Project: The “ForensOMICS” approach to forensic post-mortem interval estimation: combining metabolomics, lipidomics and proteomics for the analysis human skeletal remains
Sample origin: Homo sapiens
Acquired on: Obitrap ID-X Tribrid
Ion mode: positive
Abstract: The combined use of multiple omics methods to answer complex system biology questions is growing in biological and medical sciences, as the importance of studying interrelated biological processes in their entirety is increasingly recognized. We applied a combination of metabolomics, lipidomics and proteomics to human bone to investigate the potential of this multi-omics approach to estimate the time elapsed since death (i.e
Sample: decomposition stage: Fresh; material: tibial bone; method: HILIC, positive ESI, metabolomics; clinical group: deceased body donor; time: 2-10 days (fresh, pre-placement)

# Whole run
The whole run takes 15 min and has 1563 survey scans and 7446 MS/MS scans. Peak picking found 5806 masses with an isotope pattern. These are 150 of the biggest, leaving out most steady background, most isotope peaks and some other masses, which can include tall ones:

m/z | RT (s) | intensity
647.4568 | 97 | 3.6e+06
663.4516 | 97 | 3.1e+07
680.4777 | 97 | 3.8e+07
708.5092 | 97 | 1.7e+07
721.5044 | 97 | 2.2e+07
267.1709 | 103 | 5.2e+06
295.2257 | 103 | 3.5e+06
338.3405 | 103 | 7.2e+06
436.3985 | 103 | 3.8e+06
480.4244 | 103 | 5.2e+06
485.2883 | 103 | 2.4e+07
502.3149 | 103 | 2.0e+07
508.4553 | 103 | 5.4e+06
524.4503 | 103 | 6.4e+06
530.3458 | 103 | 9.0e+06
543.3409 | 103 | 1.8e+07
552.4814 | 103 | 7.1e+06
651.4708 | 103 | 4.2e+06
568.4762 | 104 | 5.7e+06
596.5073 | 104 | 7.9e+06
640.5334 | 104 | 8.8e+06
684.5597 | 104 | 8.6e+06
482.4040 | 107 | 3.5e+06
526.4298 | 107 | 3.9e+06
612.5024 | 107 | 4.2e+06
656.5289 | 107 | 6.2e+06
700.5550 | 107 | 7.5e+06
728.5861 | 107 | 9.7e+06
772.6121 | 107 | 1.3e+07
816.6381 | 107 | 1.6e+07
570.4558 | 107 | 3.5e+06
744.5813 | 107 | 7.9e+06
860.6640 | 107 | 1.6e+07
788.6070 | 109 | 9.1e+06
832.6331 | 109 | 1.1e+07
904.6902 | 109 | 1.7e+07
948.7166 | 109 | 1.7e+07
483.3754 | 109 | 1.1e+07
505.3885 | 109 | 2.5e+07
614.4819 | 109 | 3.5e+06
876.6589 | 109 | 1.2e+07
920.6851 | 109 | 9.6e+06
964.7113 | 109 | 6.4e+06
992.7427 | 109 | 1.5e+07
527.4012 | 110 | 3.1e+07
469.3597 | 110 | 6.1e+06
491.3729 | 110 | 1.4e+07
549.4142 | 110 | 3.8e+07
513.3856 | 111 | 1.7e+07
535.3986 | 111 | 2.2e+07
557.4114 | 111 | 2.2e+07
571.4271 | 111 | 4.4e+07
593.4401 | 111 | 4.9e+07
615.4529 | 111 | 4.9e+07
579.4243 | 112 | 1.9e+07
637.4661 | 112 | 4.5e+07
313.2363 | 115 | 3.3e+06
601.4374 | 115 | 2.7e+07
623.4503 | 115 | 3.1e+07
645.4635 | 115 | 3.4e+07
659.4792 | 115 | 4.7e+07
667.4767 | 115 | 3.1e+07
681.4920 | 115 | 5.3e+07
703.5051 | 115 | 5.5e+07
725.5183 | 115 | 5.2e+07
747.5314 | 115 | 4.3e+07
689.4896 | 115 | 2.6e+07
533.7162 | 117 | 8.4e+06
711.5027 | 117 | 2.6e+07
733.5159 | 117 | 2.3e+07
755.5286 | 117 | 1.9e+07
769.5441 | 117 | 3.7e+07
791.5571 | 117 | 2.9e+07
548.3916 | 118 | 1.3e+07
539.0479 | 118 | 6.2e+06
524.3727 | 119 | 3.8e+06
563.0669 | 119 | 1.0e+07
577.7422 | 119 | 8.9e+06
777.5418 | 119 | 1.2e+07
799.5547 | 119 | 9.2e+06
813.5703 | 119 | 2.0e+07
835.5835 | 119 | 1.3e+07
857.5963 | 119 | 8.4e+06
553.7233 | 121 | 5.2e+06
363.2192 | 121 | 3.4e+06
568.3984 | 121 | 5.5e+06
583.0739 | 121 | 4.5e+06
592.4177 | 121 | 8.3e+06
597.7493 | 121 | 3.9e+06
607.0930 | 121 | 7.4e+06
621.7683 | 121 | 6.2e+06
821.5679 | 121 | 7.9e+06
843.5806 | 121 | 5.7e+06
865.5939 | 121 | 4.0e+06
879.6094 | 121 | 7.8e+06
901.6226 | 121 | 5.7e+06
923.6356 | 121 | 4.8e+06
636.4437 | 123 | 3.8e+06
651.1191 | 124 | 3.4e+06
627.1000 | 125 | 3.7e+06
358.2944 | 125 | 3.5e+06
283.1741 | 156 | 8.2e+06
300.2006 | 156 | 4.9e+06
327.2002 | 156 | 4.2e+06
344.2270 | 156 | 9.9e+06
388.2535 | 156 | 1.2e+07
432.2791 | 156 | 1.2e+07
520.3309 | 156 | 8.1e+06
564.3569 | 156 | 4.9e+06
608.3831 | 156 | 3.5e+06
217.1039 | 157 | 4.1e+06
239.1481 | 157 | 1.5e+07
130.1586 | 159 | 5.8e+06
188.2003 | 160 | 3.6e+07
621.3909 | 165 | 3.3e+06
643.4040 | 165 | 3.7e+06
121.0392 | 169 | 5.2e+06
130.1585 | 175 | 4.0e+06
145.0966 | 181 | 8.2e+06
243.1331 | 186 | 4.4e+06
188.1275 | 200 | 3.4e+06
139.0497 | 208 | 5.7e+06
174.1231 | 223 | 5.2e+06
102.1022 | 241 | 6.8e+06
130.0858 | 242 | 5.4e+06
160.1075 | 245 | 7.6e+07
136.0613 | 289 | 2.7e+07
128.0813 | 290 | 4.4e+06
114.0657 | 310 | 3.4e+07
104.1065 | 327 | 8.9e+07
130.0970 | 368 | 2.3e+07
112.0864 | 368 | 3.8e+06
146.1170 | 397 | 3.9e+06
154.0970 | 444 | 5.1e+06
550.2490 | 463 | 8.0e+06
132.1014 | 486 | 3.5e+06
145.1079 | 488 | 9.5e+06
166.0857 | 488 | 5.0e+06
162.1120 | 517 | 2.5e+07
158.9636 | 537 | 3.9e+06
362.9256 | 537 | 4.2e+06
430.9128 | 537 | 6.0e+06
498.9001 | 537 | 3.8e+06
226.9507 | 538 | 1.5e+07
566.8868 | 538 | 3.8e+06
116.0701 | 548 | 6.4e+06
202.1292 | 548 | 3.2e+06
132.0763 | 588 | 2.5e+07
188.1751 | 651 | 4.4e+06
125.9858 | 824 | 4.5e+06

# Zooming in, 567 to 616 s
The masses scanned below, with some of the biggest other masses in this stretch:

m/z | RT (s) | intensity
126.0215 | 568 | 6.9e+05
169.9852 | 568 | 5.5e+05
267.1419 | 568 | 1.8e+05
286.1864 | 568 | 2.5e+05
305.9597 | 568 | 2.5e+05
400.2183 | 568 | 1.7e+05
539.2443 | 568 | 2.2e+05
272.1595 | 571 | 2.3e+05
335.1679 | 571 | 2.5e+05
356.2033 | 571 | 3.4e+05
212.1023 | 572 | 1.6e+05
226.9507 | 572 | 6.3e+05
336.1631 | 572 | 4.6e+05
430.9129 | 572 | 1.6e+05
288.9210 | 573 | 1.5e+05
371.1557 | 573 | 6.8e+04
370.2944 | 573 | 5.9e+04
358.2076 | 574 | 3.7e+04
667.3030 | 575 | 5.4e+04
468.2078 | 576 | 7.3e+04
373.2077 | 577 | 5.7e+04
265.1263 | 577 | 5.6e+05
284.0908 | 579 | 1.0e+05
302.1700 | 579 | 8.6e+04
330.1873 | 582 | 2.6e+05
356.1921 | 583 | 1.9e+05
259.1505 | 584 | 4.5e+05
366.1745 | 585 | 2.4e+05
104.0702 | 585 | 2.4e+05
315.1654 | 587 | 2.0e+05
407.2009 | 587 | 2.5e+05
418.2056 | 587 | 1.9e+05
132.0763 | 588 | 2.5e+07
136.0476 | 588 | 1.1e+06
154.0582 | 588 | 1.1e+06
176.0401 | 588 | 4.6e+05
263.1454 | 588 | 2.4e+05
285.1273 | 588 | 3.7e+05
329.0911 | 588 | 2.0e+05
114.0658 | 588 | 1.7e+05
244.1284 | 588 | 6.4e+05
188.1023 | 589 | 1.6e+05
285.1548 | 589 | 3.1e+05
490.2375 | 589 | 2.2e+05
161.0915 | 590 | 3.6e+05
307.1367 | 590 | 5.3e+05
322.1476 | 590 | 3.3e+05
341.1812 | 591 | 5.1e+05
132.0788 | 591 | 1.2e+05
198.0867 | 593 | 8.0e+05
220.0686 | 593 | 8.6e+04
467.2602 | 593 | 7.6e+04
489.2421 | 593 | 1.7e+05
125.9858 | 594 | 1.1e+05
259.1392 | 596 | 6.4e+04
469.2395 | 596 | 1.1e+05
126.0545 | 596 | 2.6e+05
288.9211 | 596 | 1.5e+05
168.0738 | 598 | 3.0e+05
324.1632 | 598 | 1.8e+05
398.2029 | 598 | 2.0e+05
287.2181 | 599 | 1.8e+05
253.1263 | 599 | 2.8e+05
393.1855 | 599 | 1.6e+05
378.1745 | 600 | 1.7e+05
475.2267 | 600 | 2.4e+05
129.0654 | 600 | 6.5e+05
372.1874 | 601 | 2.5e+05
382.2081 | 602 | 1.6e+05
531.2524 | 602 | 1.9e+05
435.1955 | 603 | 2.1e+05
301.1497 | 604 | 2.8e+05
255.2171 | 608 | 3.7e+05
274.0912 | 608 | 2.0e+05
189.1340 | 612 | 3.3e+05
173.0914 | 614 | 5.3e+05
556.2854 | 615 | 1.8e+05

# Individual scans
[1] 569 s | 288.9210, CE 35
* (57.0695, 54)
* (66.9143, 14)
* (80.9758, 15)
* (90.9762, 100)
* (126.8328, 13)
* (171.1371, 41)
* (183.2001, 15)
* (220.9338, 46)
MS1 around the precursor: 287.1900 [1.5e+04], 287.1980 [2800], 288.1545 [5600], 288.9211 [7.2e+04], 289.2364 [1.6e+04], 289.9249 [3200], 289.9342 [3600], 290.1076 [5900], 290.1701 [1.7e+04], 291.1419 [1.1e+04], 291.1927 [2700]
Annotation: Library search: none. Formula: undetermined.

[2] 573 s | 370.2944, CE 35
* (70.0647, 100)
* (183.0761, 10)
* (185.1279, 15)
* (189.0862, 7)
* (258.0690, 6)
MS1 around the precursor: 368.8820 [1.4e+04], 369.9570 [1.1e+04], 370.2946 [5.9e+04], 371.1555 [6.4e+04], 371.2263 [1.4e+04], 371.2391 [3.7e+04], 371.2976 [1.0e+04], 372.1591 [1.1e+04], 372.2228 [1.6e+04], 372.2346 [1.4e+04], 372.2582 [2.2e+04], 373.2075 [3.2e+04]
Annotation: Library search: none. Tentative formulas, best first: C21H40NO4+ 0.27.

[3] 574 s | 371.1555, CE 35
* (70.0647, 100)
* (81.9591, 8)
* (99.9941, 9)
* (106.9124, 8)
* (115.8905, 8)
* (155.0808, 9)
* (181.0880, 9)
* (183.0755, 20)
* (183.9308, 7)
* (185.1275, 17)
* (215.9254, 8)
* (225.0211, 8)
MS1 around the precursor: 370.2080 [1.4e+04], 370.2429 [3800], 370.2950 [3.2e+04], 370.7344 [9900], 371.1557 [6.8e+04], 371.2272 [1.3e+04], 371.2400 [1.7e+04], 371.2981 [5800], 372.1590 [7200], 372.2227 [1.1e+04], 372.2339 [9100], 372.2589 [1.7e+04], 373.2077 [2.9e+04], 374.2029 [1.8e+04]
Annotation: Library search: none. Formula: undetermined.

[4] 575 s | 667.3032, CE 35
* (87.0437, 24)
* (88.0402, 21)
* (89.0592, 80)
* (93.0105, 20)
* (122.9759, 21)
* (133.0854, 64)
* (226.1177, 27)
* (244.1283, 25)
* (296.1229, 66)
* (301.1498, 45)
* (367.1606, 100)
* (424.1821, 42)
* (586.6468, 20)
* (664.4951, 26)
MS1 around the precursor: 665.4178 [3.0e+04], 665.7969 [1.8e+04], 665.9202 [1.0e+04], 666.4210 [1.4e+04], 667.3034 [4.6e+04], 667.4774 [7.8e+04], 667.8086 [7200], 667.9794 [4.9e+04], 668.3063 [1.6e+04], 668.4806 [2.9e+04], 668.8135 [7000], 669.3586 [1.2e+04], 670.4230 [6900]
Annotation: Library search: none. Formula: undetermined. The spectrum may be mixed.

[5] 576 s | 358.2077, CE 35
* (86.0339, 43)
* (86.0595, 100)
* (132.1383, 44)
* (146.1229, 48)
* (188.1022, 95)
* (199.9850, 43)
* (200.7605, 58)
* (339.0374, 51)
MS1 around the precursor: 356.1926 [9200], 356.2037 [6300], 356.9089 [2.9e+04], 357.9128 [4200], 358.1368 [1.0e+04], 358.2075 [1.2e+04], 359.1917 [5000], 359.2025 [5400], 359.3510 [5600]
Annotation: Likely formula C15H27N5O5 ([M+H]+, ion C15H28N5O5+). Estimated probability 0.93. Likely class: Carboxylic acids and derivatives. This scan alone may not settle the call. The spectrum may be mixed.
Chance of each structure for C15H27N5O5 [M+H]+: CC(C)CC(NC(=O)CN)C(=O)N1CC(O)CC1C(=O)NCC(N)=O (in silico), p=12%; something else, p=88%
Peak formulas, by exact mass: m/z 86.0595 C4H8NO+; m/z 132.1383 C7H18NO+; m/z 188.1022 C7H14N3O3+ (loss of C8H14N2O2)

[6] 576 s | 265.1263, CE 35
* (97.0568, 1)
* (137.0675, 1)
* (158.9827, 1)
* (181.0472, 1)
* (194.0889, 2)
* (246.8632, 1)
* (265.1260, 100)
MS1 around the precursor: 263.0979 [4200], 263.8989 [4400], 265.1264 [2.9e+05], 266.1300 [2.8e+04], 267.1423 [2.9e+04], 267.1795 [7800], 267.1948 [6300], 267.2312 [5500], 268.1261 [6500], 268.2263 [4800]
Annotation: Tentative composition C10H18N4NaO3+. This scan alone may not settle the call. Estimated probability 0.70.
Peak formulas, by exact mass: m/z 137.0675 C5H10N2NaO+ (loss of C5H8N2O2); m/z 194.0889 C7H13N3NaO2+ (loss of C3H5NO); m/z 265.1260 C10H18N4NaO3+ precursor

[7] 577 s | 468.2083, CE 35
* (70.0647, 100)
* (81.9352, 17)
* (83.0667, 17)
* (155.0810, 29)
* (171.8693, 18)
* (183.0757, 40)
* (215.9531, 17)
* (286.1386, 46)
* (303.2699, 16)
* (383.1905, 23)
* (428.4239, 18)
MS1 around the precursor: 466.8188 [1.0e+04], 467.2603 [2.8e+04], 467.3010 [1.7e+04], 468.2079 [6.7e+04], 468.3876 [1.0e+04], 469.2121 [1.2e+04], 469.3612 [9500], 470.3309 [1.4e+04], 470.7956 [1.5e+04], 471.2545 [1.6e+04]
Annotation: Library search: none. Tentative formulas, best first: C19H39N3O4PS2+ 0.26.

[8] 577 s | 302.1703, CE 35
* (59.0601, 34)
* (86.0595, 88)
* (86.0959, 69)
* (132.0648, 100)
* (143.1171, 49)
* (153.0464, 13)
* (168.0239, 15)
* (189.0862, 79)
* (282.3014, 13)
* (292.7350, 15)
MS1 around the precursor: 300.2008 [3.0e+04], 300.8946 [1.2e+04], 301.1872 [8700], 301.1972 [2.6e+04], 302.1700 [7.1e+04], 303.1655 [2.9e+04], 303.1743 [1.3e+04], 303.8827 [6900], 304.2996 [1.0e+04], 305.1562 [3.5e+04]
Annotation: Likely formula C13H23N3O5 ([M+H]+, ion C13H24N3O5+). Estimated probability 0.96. Likely class: Carboxylic acids and derivatives.
Chance of each structure for C13H23N3O5 [M+H]+: CCC(C)C(N)C(=O)NCC(=O)N1CC(O)CC1C(=O)O (in silico), p=7%; CC(C)CC(N)C(=O)NCC(=O)N1CC(O)CC1C(=O)O (in silico), p=7%; something else, p=86%
Peak formulas, by exact mass: m/z 59.0601 C2H7N2+; m/z 86.0595 C4H8NO+; m/z 86.0959 C5H12N+; m/z 132.0648 C5H10NO3+ (loss of C8H14N2O2); m/z 143.1171 C7H15N2O+ (loss of C6H9NO4); m/z 189.0862 C7H13N2O4+ (loss of C6H11NO)

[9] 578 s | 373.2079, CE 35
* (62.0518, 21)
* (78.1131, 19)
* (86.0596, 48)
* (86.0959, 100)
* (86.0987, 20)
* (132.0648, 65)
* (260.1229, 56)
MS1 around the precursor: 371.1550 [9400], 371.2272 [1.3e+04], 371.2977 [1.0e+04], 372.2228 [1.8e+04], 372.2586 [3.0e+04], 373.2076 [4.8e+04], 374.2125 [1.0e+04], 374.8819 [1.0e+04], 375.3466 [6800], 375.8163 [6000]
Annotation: Likely formula C16H28N4O6 ([M+H]+, ion C16H29N4O6+). Estimated probability 0.92.
Chance of each structure for C16H28N4O6 [M+H]+: CC(C)CC(NC(=O)CNC(=O)C(C)N)C(=O)N1CC(O)CC1C(=O)O (in silico), p=18%; something else, p=82%
Peak formulas, by exact mass: m/z 86.0596 C4H8NO+; m/z 86.0959 C5H12N+; m/z 132.0648 C5H10NO3+; m/z 260.1229 C10H18N3O5+ (loss of C6H11NO)

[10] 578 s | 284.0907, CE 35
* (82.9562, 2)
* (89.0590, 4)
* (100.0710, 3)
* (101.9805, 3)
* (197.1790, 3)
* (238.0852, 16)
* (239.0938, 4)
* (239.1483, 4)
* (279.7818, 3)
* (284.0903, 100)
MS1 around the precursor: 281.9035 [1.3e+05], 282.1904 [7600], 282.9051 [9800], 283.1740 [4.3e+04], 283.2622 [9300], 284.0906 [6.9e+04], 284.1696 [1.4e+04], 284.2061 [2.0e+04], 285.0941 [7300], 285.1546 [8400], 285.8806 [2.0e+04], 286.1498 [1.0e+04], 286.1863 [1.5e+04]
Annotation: Tentative composition C16H14NO4+.

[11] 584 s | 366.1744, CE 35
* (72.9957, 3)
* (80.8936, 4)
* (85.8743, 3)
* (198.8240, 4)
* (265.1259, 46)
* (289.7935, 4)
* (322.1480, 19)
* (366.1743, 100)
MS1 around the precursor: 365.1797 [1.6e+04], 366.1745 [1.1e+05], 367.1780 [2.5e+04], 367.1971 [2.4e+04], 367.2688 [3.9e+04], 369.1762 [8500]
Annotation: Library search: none. Tentative formulas, best first: C15H28NO9+ 0.61. Assuming C15H28NO9+: fragment formulas: 322.1480 C13H24NO8+, 265.1259 C11H21O7+.

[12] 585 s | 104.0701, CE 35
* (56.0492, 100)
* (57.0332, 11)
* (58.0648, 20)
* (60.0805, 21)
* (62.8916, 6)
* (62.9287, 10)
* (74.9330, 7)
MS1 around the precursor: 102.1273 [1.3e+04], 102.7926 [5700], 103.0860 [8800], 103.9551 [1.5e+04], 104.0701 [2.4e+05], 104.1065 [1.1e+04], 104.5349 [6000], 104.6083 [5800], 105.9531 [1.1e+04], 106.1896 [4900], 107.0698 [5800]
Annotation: Likely formula C4H9NO2 ([M+H]+, ion C4H10NO2+). Estimated probability 0.87.
Peak formulas, by exact mass: m/z 56.0492 C3H6N+ (loss of CH4O2); m/z 57.0332 C3H5O+ (loss of CH5NO); m/z 58.0648 C3H8N+ (loss of CH2O2); m/z 60.0805 C3H10N+ (loss of CO2)

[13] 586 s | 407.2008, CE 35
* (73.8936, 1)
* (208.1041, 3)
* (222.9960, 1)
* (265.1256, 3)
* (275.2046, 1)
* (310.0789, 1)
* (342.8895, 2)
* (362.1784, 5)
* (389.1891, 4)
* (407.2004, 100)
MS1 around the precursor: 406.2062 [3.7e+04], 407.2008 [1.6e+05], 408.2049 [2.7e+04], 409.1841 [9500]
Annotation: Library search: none. Formula: undetermined. Precursor loses H2O to 389.1891, CH3NO to 362.1784.

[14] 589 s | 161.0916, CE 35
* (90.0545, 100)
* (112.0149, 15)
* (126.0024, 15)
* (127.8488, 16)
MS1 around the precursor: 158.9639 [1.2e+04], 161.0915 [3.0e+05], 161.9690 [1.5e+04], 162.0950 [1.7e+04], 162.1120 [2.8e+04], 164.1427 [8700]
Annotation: Likely formula C6H12N2O3 ([M+H]+, ion C6H13N2O3+). Estimated probability 0.84. Likely class: Carboxylic acids and derivatives.
Chance of each structure for C6H12N2O3 [M+H]+: alanyl-L-alanine, CC(N)C(=O)NC(C)C(=O)O, p=36%; something else, p=64%
Peak formulas, by exact mass: m/z 90.0545 C3H8NO2+ (loss of C3H5NO)

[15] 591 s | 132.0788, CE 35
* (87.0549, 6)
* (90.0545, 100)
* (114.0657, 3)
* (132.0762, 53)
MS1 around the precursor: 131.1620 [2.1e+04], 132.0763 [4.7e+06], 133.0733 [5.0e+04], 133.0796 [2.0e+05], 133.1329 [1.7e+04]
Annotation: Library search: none. Formula: undetermined.

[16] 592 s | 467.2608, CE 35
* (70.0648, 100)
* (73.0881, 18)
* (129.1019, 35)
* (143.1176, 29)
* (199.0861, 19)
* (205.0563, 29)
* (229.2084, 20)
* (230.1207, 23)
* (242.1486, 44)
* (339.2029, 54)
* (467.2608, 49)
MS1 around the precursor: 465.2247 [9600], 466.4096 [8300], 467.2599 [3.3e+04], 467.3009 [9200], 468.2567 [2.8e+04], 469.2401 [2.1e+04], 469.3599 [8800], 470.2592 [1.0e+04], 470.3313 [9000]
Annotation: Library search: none. Formula: undetermined.

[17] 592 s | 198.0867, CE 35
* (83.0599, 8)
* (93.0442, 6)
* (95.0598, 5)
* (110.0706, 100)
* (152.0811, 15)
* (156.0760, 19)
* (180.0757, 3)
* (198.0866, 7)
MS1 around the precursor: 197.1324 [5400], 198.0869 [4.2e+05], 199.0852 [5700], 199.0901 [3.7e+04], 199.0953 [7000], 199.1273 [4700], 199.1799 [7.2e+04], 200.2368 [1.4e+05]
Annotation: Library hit: N-Acetylhistidine; C8H11N3O3; [M+H]+; CC(=O)NC(Cc1c[nH]cn1)C(=O)O.
Peak formulas, by exact mass: m/z 83.0599 C4H7N2+ from *Cc1c[nH]cn1; m/z 93.0442 C5H5N2+ (loss of C3H7NO3); m/z 95.0598 C5H7N2+ (loss of C3H5NO3); m/z 110.0706 C5H8N3+ histidine immonium; m/z 152.0811 C7H10N3O+ (loss of CH2O2); m/z 156.0760 C6H10N3O2+ (loss of C2H2O); m/z 198.0866 C8H12N3O3+ precursor

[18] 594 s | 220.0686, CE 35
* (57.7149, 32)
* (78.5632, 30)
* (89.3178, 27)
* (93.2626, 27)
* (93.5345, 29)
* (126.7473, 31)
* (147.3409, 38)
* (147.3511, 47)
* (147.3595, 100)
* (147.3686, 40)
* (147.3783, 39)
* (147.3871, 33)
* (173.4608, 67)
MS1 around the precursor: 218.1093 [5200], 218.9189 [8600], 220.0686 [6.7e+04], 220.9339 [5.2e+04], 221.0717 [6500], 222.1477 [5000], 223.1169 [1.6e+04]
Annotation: Appears at about the same time as scan 17, and the two masses fit one molecule, C8H11N3O3, as [M+H]+ there and [M+Na]+ here. That would make the ion C8H11N3NaO3+.

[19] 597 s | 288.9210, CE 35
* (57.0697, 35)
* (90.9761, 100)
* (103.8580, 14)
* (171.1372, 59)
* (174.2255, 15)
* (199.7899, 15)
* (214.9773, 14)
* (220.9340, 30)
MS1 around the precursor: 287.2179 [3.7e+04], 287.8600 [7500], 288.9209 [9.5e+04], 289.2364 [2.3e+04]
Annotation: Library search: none. Formula: undetermined.

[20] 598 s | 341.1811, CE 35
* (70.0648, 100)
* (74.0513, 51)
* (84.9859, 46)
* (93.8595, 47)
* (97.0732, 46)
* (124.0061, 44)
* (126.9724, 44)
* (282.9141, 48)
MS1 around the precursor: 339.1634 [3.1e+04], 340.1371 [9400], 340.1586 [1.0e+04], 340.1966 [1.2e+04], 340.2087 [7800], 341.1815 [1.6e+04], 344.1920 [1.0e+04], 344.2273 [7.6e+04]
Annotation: Composition C15H25N4O5+; not identified further. This scan alone may not settle the call. Some main peaks are unassigned, so the spectrum may be mixed.

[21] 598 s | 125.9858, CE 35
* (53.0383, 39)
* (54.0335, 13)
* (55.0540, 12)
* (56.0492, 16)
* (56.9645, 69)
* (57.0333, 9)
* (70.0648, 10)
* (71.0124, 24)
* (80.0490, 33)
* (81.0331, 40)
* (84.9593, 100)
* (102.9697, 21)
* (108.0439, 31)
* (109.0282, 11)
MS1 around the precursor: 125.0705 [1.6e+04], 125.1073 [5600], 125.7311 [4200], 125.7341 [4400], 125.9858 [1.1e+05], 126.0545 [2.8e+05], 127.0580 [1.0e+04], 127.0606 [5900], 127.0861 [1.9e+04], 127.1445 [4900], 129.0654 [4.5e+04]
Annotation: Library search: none. Formula: undetermined. The spectrum may be mixed.

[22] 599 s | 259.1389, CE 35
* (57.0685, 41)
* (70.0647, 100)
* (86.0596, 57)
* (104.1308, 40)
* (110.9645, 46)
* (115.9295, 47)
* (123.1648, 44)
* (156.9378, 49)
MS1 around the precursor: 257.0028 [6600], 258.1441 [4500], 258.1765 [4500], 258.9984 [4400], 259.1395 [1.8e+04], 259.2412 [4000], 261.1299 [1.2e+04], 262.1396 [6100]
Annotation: Composition C10H19N4O4+; not identified further. This scan alone may not settle the call. Some main peaks are unassigned, so the spectrum may be mixed.

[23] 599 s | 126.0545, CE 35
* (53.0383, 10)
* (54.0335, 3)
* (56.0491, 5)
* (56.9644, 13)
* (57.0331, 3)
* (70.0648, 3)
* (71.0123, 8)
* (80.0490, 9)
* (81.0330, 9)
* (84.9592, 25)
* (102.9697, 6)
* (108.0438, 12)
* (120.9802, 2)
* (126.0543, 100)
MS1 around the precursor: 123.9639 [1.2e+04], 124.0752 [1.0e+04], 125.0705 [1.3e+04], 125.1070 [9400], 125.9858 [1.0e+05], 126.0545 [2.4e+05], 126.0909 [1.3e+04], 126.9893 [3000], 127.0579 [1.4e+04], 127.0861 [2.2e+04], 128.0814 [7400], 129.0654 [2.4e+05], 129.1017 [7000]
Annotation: Likely formula C6H7NO2 ([M+H]+, ion C6H8NO2+). Estimated probability 0.80.
Chance of each structure for C6H7NO2 [M+H]+: 7-methyl-4H-1,4-oxazepin-5-one, CC1=CC(=O)NC=CO1, p=9%; 2-methyl-4H-1,4-oxazepin-5-one, CC1=CNC(=O)C=CO1, p=6%; Cc1occc(=O)c1N (in silico), p=4%; 2-methyl-1,4-oxazepin-6-ol, CC1=CN=CC(O)=CO1, p=3%; Cc1c(N)occc1=O (in silico), p=3%; something else, p=75%
Peak formulas, by exact mass: m/z 53.0383 C4H5+ (loss of C2H3NO2); m/z 54.0335 C3H4N+ (loss of C3H4O2); m/z 56.0491 C3H6N+ (loss of C3H2O2); m/z 57.0331 C3H5O+ (loss of C3H3NO); m/z 70.0648 C4H8N+ (loss of C2O2); m/z 71.0123 C3H3O2+ (loss of C3H5N); m/z 80.0490 C5H6N+ (loss of CH2O2); m/z 81.0330 C5H5O+ (loss of CH3NO); m/z 108.0438 C6H6NO+ (loss of H2O); m/z 126.0543 C6H8NO2+ precursor

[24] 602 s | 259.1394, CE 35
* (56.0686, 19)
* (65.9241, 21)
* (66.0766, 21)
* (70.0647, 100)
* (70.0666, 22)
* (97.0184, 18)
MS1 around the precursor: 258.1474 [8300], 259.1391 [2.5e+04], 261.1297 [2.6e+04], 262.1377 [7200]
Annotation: Composition C10H19N4O4+; not identified further. This scan alone may not settle the call.

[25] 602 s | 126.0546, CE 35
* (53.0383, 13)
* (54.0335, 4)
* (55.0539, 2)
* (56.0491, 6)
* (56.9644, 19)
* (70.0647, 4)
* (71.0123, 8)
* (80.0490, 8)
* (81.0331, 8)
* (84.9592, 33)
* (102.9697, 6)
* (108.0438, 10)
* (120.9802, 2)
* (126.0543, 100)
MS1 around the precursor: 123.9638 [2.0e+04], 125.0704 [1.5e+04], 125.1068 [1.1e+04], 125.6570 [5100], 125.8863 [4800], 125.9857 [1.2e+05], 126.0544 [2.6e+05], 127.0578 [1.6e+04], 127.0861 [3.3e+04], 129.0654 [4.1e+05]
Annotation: Likely formula C6H7NO2 ([M+H]+, ion C6H8NO2+). Estimated probability 0.80.
Chance of each structure for C6H7NO2 [M+H]+: 7-methyl-4H-1,4-oxazepin-5-one, CC1=CC(=O)NC=CO1, p=9%; 2-methyl-4H-1,4-oxazepin-5-one, CC1=CNC(=O)C=CO1, p=6%; Cc1occc(=O)c1N (in silico), p=4%; 2-methyl-1,4-oxazepin-6-ol, CC1=CN=CC(O)=CO1, p=3%; Cc1c(N)occc1=O (in silico), p=3%; something else, p=75%
Peak formulas, by exact mass: m/z 53.0383 C4H5+ (loss of C2H3NO2); m/z 54.0335 C3H4N+ (loss of C3H4O2); m/z 55.0539 C4H7+ (loss of C2HNO2); m/z 56.0491 C3H6N+ (loss of C3H2O2); m/z 70.0647 C4H8N+ (loss of C2O2); m/z 71.0123 C3H3O2+ (loss of C3H5N); m/z 80.0490 C5H6N+ (loss of CH2O2); m/z 81.0331 C5H5O+ (loss of CH3NO); m/z 108.0438 C6H6NO+ (loss of H2O); m/z 126.0543 C6H8NO2+ precursor

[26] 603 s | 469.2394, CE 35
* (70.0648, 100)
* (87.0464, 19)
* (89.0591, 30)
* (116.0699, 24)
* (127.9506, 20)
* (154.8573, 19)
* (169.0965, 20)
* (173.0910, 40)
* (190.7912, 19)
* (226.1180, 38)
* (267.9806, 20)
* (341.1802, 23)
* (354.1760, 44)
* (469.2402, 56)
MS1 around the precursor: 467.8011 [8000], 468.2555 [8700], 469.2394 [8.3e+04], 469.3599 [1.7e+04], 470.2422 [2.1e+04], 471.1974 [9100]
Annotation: Tentative composition C20H33N6O7+. Estimated probability 0.51.
Chance of each structure for C20H32N6O7 [M+H]+: CC(NC(=O)C1CCCN1)C(=O)NCC(=O)N1CCCC1C(=O)NC(C)C(=O)NCC(=O)O, p=5%; CC(NC(=O)CNC(=O)C1CCCN1C(=O)C(C)NC(=O)CN)C(=O)N1CCCC1C(=O)O, p=4%; CC(N)C(=O)NCC(=O)N1CCCC1C(=O)NCC(=O)NC(C)C(=O)N1CCCC1C(=O)O (in silico), p=3%; something else, p=88%
Peak formulas, by exact mass: m/z 70.0648 C4H8N+; m/z 89.0591 C4H9O2+; m/z 116.0699 C5H10NO2+; m/z 169.0965 C8H13N2O2+; m/z 173.0910 C7H13N2O3+; m/z 226.1180 C10H16N3O3+; m/z 341.1802 C15H25N4O5+ (loss of C5H8N2O2); m/z 354.1760 C15H24N5O5+ (loss of C5H9NO2); m/z 469.2402 C20H33N6O7+ precursor

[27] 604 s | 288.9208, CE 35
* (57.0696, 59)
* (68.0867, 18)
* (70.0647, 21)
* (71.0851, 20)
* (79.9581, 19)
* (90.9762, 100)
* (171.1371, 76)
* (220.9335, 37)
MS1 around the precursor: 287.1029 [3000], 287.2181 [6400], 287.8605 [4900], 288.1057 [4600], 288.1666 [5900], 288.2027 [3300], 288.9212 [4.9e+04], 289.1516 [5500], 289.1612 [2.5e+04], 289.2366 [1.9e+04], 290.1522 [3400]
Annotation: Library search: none. Formula: undetermined. The spectrum may be mixed.

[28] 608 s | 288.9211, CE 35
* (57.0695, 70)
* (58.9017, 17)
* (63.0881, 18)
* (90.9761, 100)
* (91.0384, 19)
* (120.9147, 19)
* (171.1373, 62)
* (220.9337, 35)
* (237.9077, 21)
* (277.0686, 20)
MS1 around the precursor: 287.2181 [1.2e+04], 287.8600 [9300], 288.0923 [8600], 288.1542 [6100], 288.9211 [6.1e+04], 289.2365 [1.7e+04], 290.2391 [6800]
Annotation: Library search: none. Formula: undetermined.

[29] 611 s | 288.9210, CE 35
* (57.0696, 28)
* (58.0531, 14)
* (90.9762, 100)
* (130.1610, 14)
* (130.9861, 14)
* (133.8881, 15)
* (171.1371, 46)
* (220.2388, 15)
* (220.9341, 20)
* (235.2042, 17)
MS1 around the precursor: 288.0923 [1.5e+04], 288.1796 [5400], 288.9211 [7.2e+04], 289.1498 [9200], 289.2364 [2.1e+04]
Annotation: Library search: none. Formula: undetermined.

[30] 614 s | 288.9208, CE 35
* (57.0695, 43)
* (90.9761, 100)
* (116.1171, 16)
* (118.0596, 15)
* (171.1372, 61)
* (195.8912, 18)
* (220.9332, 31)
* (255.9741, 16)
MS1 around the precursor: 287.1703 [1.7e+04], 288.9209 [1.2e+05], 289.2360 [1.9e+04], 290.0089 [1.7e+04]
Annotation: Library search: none. Formula: undetermined.

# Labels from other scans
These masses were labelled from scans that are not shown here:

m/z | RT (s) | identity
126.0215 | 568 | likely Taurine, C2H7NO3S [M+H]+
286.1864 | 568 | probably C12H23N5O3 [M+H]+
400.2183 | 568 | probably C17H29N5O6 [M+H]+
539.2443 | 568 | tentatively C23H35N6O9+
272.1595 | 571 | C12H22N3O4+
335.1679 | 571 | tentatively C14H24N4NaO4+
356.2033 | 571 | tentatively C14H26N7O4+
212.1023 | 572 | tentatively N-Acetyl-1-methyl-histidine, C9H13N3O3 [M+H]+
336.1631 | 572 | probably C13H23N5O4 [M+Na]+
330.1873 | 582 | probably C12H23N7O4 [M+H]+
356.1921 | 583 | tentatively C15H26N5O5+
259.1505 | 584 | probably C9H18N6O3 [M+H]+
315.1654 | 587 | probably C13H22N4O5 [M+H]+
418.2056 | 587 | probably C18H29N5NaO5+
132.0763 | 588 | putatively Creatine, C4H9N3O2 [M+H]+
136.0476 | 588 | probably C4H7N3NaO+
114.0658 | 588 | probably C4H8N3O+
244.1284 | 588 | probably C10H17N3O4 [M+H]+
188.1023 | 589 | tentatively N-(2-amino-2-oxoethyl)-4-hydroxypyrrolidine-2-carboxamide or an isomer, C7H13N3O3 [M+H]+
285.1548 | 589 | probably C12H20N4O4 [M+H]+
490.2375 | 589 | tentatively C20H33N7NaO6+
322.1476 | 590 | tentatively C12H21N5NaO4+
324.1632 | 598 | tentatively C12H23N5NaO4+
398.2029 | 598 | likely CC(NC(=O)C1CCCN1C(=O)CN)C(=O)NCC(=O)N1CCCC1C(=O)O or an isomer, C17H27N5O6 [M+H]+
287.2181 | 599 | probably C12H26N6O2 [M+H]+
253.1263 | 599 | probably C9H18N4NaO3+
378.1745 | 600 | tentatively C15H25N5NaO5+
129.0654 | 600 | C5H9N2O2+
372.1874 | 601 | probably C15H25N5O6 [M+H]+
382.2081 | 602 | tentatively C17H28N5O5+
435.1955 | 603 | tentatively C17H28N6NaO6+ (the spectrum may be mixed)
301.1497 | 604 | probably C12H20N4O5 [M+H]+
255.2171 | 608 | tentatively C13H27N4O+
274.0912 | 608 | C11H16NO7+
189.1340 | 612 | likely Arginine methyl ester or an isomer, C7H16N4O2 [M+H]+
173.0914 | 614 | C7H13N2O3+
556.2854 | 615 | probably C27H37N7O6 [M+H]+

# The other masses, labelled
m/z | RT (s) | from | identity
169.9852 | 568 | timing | probably [M+2Na-H]+ of the molecule that gives 126.0215 (likely Taurine)
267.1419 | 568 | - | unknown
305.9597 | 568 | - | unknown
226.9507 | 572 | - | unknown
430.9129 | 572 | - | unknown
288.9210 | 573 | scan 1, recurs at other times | unknown (perhaps background, or a peak's tail)
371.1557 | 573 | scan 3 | unknown
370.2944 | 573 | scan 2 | unknown
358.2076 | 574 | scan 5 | probably C15H27N5O5 [M+H]+ (the spectrum may be mixed)
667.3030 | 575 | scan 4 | unknown
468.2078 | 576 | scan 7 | unknown
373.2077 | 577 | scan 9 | probably C16H28N4O6 [M+H]+
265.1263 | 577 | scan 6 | tentatively C10H18N4NaO3+
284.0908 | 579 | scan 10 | tentatively C16H14NO4+
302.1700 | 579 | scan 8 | probably C13H23N3O5 [M+H]+
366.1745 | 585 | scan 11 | unknown
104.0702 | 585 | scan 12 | probably C4H9NO2 [M+H]+
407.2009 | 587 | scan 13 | unknown
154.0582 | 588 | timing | probably [M+Na]+ of the molecule that gives 132.0763 (putatively Creatine)
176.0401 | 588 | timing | probably [M+2Na-H]+ of the molecule that gives 132.0763 (putatively Creatine)
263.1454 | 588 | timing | probably [2M+H]+ of the molecule that gives 132.0763 (putatively Creatine)
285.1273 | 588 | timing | probably [2M+Na]+ of the molecule that gives 132.0763 (putatively Creatine)
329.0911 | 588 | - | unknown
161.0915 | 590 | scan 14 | probably C6H12N2O3 [M+H]+
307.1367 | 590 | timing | probably [M+Na]+ of the molecule that gives 285.1548 (C12H20N4O4)
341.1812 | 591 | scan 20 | probably C15H25N4O5+ (the spectrum may be mixed)
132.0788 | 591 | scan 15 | unknown
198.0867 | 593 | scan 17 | putatively N-Acetylhistidine, C8H11N3O3 [M+H]+
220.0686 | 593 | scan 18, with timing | probably [M+Na]+ of the molecule that gives 198.0867 (putatively N-Acetylhistidine)
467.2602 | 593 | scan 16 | unknown
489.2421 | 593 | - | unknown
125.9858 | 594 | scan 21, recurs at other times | unknown (perhaps background, or a peak's tail)
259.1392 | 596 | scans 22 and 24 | probably C10H19N4O4+ (the spectrum may be mixed)
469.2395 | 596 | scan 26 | tentatively C20H33N6O7+
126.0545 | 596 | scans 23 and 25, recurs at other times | probably C6H7NO2 [M+H]+ (perhaps background, or a peak's tail)
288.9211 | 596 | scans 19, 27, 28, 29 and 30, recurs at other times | unknown (perhaps background, or a peak's tail)
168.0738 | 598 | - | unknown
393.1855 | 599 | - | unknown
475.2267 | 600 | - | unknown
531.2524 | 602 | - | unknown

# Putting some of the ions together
- At 568 s, 2 masses probably come from one molecule, likely Taurine (C2H7NO3S): 126.0215 [M+H]+ and 169.9852 [M+2Na-H]+.
- At 588 s, 5 masses probably come from one molecule, putatively Creatine (C4H9N3O2): 132.0763 [M+H]+, 154.0582 [M+Na]+, 176.0401 [M+2Na-H]+, 263.1454 [2M+H]+ and 285.1273 [2M+Na]+.
- At 589 s, 2 masses probably come from one molecule, C12H20N4O4: 285.1548 [M+H]+ and 307.1367 [M+Na]+.
- At 593 s, 2 masses probably come from one molecule, putatively N-Acetylhistidine (C8H11N3O3): 198.0867 [M+H]+ and 220.0686 [M+Na]+.